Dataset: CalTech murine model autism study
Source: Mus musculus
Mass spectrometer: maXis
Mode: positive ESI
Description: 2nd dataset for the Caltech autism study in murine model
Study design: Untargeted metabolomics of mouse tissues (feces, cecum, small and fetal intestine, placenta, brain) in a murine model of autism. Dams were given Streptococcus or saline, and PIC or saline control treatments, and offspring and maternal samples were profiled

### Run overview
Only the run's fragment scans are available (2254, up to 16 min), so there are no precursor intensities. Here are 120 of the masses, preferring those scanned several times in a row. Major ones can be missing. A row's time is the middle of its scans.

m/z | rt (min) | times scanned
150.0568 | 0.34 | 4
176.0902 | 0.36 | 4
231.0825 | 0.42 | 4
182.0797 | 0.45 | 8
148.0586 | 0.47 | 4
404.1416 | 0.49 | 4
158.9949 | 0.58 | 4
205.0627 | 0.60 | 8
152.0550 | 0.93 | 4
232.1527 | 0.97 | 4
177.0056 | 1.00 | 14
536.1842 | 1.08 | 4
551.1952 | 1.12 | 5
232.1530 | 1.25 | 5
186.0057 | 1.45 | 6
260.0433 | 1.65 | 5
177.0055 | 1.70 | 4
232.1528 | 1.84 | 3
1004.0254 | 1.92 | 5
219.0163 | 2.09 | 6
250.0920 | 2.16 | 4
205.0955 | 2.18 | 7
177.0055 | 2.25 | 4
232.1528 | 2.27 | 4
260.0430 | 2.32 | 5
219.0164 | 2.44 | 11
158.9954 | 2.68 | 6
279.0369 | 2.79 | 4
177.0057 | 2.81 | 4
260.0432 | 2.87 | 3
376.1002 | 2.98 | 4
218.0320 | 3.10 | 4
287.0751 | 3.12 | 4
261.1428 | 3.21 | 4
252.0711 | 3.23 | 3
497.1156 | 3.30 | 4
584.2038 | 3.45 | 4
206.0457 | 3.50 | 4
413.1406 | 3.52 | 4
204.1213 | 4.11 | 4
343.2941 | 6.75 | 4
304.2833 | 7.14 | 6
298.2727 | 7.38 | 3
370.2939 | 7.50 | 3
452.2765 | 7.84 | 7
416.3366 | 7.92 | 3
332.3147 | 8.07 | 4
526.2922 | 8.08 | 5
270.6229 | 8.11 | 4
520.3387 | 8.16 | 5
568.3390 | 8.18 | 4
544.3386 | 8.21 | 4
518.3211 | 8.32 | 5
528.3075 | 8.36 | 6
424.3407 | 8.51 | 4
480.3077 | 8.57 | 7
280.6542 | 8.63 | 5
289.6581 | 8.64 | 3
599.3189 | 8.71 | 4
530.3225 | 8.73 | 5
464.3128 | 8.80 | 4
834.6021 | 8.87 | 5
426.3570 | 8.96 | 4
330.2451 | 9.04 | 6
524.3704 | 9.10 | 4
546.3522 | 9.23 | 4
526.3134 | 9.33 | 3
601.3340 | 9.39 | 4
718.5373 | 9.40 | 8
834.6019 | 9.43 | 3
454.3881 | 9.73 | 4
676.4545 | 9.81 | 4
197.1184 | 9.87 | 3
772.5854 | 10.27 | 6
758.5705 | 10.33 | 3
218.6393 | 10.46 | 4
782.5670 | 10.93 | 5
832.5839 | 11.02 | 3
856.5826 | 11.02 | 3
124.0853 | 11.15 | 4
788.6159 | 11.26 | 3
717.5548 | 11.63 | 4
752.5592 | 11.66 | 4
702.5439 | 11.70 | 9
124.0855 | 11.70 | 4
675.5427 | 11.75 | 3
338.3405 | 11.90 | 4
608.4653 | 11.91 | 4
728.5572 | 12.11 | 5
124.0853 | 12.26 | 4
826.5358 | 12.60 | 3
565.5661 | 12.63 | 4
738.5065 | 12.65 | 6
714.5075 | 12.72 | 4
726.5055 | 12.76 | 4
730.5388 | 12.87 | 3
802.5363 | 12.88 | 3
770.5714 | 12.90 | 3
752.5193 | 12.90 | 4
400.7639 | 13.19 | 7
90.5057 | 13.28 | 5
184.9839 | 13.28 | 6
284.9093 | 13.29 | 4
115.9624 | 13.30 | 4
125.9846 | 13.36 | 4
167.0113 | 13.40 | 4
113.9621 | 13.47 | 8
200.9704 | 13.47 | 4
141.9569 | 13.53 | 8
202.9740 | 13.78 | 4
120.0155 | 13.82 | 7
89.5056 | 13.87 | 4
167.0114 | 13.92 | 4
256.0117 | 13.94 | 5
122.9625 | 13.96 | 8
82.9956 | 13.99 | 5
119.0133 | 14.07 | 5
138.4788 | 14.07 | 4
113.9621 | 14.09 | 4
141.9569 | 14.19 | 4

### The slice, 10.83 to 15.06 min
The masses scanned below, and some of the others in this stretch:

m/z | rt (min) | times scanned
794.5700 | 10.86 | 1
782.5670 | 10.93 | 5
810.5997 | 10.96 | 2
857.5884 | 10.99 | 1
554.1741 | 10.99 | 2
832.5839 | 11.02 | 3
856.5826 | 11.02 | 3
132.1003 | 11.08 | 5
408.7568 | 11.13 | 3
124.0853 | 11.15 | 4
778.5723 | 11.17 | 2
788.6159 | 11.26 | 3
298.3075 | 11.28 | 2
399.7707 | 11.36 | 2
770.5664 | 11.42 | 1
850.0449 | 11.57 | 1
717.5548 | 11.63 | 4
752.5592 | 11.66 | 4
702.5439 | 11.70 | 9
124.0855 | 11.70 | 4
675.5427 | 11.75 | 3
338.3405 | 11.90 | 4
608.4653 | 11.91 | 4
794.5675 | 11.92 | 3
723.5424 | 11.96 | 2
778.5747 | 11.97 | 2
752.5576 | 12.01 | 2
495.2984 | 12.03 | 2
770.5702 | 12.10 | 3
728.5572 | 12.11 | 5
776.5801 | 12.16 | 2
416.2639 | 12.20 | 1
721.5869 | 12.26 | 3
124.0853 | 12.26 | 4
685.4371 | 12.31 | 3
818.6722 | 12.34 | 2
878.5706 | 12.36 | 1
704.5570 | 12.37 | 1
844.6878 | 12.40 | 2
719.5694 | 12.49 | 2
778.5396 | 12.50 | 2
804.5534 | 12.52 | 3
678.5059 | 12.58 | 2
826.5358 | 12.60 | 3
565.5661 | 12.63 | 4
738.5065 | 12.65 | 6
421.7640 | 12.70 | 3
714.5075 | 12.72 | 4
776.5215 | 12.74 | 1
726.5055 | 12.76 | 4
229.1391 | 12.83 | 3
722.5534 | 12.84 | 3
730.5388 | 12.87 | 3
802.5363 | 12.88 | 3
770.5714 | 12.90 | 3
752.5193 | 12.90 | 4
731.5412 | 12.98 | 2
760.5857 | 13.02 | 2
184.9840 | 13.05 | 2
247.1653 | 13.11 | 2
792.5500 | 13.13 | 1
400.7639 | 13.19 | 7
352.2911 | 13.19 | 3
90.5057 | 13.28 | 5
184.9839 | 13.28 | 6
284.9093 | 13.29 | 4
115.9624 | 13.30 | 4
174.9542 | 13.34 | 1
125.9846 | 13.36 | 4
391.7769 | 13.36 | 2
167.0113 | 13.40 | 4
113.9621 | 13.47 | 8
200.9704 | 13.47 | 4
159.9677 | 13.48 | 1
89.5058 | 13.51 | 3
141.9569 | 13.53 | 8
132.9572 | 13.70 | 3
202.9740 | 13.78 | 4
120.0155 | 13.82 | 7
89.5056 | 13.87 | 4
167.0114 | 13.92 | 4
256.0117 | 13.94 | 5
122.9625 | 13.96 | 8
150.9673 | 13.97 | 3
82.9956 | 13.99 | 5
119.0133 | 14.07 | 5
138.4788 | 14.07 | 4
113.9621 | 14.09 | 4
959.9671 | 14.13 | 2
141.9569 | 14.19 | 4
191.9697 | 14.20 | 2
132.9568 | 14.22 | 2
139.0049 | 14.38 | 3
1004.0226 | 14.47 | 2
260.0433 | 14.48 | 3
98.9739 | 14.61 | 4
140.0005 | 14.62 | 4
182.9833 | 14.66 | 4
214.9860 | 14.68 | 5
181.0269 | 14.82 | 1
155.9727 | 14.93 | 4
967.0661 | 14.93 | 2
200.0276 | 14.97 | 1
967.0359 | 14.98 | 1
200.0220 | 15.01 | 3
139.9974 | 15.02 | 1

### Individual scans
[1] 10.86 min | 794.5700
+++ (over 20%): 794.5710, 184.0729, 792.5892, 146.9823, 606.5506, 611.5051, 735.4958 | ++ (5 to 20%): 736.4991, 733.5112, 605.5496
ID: Precursor loses C3H9N to 735.4958.

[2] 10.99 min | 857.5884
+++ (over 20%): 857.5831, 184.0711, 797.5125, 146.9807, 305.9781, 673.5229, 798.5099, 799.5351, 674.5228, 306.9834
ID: Best ion formula, uncertain: C48H84NNaO8P+. What was isolated is the M+1 isotope of that ion. (p = 0.79)

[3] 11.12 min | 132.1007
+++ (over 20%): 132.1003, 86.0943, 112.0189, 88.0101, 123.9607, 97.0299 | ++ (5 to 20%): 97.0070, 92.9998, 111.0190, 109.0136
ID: Ion formula C6H14NO2+; adduct and structure open. A better scan would help confirm this.

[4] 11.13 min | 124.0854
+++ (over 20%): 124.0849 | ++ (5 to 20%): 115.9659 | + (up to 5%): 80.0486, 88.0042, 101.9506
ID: Best ion formula, uncertain: C6H10N3+. A better scan would help confirm this.

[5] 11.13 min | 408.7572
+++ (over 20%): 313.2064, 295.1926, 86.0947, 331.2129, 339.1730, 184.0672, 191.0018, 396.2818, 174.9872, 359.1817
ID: No confident match or formula.

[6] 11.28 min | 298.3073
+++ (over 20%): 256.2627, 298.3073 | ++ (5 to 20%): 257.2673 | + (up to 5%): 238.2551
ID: C19H40NO+; most likely C19H39NO as [M+H]+. No structure assigned. (p = 0.88).
Peak formulas, by exact mass:
256.2627 C16H34NO+ loss of C3H6
298.3073 C19H40NO+ precursor

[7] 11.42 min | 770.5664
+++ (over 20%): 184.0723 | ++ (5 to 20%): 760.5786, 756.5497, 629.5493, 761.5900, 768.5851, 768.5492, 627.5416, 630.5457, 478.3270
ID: Ion formula C43H81NO8P+; adduct and structure open. (p = 0.97). Likely class: Glycerophospholipids.
Peak formulas, by exact mass:
184.0723 C5H15NO4P+
478.3270 C24H49NO6P+
627.5416 C38H76O4P+ loss of C5H5NO4
629.5493 C41H73O4+ loss of C2H8NO4P
756.5497 C42H79NO8P+ loss of CH2

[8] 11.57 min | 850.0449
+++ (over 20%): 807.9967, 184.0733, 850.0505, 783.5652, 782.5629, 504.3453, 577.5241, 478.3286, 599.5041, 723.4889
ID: Precursor loses C3H6 to 807.9967.

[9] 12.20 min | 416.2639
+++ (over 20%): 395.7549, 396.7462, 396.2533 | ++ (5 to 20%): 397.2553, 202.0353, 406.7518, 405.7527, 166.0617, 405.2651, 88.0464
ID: Precursor loses HF to 396.2533.

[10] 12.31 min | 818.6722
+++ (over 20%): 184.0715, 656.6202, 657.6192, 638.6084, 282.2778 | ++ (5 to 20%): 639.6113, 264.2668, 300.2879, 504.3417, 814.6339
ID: Precursor loses C6H10O5 to 656.6202, C6H12O6 to 638.6084.

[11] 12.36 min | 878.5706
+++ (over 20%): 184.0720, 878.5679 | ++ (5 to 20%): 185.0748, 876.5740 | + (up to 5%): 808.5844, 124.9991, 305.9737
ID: Best ion formula, uncertain: C52H81NO8P+. (p = 0.79). Likely class: Glycerophospholipids.
Peak formulas, by exact mass:
184.0720 C5H15NO4P+
878.5679 C52H81NO8P+ precursor

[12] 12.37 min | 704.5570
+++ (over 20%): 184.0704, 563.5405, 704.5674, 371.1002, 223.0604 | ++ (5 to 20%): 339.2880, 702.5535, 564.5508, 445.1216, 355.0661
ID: Best ion formula, uncertain: C39H79NO7P+.

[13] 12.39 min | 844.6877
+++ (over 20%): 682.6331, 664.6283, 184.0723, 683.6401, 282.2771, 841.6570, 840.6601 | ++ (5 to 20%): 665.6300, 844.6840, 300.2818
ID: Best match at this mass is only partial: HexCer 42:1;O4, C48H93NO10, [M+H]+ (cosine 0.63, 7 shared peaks). Precursor loses C6H10O5 to 682.6331.

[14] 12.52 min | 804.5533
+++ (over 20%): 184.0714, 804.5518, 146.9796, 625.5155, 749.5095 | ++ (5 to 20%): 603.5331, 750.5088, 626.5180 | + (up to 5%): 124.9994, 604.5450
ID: C46H79NO8P+; most likely C46H78NO8P as [M+H]+. No structure assigned. (p = 0.76). Likely class: Glycerophospholipids. A better scan would help confirm this.
Peak formulas, by exact mass:
124.9994 C2H6O4P+
184.0714 C5H15NO4P+
749.5095 C43H74O8P+ loss of C3H5N
804.5518 C46H79NO8P+ precursor

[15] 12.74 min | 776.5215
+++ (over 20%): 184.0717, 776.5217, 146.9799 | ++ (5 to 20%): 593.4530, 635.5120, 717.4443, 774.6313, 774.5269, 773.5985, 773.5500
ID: Likely the lipid PC 36:7 (C44H74NO8P, [M+H]+). (p = 0.74).
Peak formulas, by exact mass:
184.0717 C5H15NO4P+
635.5120 C39H72O4P+ loss of C5H3NO4
717.4443 C41H66O8P+ loss of C3H9N
776.5217 C44H75NO8P+ precursor

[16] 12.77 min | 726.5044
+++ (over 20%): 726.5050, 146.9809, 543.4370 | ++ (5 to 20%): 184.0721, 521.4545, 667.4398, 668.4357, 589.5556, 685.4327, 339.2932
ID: C38H74NNaO8P+; most likely C38H74NO8P as [M+Na]+. No structure assigned. (p = 0.74). Likely class: Glycerophospholipids.
Peak formulas, by exact mass:
146.9809 C2H5NaO4P+
726.5050 C38H74NNaO8P+ precursor

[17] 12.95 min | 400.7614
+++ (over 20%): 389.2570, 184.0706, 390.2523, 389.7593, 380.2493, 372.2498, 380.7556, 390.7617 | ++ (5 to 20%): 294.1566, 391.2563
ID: Not annotated.

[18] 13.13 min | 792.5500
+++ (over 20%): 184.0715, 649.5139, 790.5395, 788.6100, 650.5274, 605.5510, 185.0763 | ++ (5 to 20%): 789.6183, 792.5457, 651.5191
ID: Best ion formula, uncertain: C45H79NO8P+.
Peak formulas, by exact mass:
184.0715 C5H15NO4P+

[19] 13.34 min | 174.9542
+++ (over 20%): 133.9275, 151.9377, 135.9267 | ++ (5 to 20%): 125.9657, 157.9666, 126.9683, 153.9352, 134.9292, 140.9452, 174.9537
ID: Likely inorganic or metal-containing ion. A better scan would help confirm this. (p = 0.76)

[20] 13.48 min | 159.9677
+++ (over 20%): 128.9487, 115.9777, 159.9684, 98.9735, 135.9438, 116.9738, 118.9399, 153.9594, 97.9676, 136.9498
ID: Likely inorganic or metal-containing ion. A better scan would help confirm this. (p = 0.75)

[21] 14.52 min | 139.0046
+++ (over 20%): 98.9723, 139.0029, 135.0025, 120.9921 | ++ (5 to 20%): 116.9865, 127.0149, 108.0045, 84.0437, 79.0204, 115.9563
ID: Best ion formula, uncertain: C3H7O4S+. A better scan would help confirm this. Much of the strong signal is not assigned to this ion.

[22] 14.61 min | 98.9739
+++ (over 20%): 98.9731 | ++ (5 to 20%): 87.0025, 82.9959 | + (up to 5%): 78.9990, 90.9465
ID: Best ion formula, uncertain: H3O4S+. May be an in-source fragment.

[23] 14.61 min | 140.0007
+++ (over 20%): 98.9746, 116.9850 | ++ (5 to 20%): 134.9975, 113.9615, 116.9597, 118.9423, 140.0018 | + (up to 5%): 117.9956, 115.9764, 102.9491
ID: Likely inorganic or metal-containing ion. (p = 0.80)

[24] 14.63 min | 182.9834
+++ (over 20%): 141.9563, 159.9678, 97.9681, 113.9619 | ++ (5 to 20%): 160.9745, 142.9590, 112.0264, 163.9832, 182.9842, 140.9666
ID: Likely inorganic or metal-containing ion. (p = 0.80)

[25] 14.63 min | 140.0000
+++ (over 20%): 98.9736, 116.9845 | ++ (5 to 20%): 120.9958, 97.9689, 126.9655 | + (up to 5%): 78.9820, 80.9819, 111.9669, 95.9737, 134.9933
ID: Likely inorganic or metal-containing ion. (p = 0.80)

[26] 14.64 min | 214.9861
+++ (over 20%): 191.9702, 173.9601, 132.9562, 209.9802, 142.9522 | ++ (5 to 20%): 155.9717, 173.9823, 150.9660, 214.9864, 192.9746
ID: Likely inorganic or metal-containing ion. (p = 0.80)

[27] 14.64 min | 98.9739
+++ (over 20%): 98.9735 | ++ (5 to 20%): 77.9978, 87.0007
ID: Best ion formula, uncertain: H3O4S+. May be an in-source fragment.

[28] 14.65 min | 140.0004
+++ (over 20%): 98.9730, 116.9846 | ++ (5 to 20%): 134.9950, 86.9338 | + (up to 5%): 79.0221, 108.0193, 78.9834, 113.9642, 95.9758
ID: Likely inorganic or metal-containing ion. (p = 0.80)

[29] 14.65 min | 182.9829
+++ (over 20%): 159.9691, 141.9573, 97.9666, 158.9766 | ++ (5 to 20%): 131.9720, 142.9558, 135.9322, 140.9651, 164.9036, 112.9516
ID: Likely inorganic or metal-containing ion. (p = 0.80)

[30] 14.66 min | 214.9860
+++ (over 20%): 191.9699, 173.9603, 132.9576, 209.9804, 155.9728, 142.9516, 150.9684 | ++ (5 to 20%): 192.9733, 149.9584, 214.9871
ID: Likely inorganic or metal-containing ion. (p = 0.80)

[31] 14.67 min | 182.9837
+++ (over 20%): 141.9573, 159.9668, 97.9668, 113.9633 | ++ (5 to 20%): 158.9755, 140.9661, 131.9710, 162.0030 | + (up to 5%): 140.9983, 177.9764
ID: Likely inorganic or metal-containing ion. (p = 0.80)

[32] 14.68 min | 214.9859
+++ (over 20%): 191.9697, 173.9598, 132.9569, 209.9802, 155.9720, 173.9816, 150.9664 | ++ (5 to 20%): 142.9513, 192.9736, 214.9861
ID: Likely inorganic or metal-containing ion. (p = 0.80)

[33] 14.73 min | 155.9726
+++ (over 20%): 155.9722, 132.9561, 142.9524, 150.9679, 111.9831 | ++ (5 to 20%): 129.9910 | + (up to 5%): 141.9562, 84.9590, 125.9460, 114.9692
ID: Likely inorganic or metal-containing ion. (p = 0.80)

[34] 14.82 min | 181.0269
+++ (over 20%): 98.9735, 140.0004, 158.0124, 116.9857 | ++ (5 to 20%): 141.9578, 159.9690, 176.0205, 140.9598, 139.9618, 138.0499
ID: Likely inorganic or metal-containing ion. A better scan would help confirm this. (p = 0.67)

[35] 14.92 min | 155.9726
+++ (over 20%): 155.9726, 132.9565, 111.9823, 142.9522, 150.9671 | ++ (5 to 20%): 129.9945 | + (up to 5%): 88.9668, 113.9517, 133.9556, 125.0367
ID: Likely inorganic or metal-containing ion. (p = 0.80)

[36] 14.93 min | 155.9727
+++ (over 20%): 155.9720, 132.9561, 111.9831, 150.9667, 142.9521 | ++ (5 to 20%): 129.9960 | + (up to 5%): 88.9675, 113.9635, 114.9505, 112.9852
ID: Likely inorganic or metal-containing ion. (p = 0.80)

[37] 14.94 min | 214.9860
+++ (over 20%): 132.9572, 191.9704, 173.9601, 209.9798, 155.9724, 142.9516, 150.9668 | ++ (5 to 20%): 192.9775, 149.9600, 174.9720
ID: Likely inorganic or metal-containing ion. (p = 0.80)

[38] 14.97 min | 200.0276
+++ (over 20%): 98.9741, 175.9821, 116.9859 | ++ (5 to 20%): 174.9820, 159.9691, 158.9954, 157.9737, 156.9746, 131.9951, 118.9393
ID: Likely inorganic or metal-containing ion. (p = 0.80)

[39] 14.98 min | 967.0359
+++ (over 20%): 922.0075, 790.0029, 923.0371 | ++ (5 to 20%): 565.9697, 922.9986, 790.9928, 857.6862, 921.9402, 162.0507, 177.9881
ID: Precursor loses CO2 to 923.0371, CH3NO to 922.0075.

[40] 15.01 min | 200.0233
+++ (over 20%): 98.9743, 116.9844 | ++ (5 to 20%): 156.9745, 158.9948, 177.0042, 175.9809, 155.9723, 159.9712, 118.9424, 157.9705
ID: Likely inorganic or metal-containing ion. A better scan would help confirm this. (p = 0.77)

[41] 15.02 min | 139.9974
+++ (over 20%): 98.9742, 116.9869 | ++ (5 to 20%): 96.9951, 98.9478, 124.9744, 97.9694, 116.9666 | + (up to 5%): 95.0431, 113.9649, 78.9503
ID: Likely inorganic or metal-containing ion. (p = 0.80)

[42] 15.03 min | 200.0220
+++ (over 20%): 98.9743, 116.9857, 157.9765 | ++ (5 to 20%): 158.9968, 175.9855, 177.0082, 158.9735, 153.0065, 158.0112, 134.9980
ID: Likely inorganic or metal-containing ion. (p = 0.80)

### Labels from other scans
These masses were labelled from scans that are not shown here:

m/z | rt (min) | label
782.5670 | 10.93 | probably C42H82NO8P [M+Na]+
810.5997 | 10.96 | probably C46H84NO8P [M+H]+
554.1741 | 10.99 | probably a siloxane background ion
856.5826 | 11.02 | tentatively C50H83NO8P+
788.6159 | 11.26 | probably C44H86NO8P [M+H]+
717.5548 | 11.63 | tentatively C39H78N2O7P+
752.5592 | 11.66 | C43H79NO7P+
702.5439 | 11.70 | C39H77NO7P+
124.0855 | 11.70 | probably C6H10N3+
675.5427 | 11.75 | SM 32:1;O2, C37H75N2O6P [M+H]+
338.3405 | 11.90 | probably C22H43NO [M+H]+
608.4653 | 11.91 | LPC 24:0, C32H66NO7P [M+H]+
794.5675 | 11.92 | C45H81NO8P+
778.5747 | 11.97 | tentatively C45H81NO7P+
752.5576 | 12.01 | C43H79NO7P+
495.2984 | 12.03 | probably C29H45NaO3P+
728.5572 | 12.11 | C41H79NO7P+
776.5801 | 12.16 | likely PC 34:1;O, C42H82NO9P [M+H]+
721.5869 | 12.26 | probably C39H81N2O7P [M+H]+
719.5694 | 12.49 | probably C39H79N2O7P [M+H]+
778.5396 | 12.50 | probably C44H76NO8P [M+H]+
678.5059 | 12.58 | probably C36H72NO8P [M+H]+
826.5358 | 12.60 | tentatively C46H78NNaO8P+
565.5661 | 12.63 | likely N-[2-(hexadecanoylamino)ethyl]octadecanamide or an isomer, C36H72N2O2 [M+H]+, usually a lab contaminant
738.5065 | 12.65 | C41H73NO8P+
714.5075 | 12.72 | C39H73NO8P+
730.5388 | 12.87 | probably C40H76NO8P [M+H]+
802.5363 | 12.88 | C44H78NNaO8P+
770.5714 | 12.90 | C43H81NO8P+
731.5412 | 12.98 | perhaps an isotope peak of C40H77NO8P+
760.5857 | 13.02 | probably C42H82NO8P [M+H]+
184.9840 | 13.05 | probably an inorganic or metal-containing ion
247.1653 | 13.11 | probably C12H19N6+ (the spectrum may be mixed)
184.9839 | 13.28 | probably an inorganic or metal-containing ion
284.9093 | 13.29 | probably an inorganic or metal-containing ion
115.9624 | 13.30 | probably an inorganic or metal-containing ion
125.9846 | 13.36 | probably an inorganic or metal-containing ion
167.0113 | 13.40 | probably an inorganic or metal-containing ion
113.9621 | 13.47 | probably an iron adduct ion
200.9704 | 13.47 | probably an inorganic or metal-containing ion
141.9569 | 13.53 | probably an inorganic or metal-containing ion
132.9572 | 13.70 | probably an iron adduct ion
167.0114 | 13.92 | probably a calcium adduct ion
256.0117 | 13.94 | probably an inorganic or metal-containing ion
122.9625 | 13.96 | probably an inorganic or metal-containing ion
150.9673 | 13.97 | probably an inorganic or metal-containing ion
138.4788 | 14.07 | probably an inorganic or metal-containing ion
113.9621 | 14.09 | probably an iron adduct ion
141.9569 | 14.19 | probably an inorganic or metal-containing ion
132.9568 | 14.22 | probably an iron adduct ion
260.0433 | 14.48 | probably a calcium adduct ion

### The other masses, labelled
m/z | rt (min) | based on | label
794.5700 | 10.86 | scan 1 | not assigned
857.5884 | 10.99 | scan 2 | perhaps an isotope peak of C48H84NNaO8P+
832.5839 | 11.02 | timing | probably [M+Na]+ of the molecule that gives 810.5997 (C46H84NO8P)
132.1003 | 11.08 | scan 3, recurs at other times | probably C6H14NO2+ (perhaps background, or a peak's tail)
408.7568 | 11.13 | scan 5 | not assigned
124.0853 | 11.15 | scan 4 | tentatively C6H10N3+
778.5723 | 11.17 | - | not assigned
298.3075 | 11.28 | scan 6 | probably C19H39NO [M+H]+
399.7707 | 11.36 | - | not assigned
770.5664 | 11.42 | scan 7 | C43H81NO8P+
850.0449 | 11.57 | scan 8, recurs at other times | not assigned (perhaps background, or a peak's tail)
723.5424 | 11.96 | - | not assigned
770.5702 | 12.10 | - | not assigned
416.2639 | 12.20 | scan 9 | not assigned
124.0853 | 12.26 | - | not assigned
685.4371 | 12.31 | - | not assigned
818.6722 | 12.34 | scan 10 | not assigned
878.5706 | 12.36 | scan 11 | tentatively C52H81NO8P+
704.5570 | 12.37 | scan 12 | tentatively C39H79NO7P+
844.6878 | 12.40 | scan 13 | not assigned
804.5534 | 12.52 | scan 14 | probably C46H78NO8P [M+H]+
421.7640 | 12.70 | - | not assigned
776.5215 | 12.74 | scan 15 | likely PC 36:7, C44H74NO8P [M+H]+
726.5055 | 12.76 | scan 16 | probably C38H74NO8P [M+Na]+
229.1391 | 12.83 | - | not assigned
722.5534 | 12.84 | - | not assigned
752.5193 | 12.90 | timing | probably [M+Na]+ of the molecule that gives 730.5388 (C40H76NO8P)
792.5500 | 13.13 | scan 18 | tentatively C45H79NO8P+
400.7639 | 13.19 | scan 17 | not assigned
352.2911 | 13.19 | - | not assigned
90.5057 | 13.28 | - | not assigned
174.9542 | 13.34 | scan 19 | probably an inorganic or metal-containing ion
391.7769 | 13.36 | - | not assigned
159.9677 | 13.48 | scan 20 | probably an inorganic or metal-containing ion
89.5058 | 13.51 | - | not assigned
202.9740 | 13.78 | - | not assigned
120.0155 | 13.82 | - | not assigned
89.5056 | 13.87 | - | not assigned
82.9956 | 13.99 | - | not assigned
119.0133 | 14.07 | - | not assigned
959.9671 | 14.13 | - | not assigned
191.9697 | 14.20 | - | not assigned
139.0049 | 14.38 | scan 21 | tentatively C3H7O4S+ (the spectrum may be mixed)
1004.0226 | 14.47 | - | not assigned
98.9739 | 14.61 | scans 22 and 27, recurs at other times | tentatively H3O4S+ (perhaps background, or a peak's tail)
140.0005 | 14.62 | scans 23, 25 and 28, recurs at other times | probably an inorganic or metal-containing ion (perhaps background, or a peak's tail)
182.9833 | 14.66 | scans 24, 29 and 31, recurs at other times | probably an inorganic or metal-containing ion (perhaps background, or a peak's tail)
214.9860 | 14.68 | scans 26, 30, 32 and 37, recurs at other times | probably an inorganic or metal-containing ion (perhaps background, or a peak's tail)
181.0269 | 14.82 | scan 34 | probably an inorganic or metal-containing ion
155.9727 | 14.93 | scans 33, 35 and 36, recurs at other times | probably an inorganic or metal-containing ion (perhaps background, or a peak's tail)
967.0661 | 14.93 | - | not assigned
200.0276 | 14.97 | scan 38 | probably an inorganic or metal-containing ion
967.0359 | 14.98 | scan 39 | not assigned
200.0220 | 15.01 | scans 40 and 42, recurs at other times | probably an inorganic or metal-containing ion (perhaps background, or a peak's tail)
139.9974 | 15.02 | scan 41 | probably an inorganic or metal-containing ion

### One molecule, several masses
- At 10.96 min, 2 masses probably come from one molecule, C46H84NO8P: 810.5997 [M+H]+ and 832.5839 [M+Na]+.
- At 12.87 min, 2 masses probably come from one molecule, C40H76NO8P: 730.5388 [M+H]+ and 752.5193 [M+Na]+.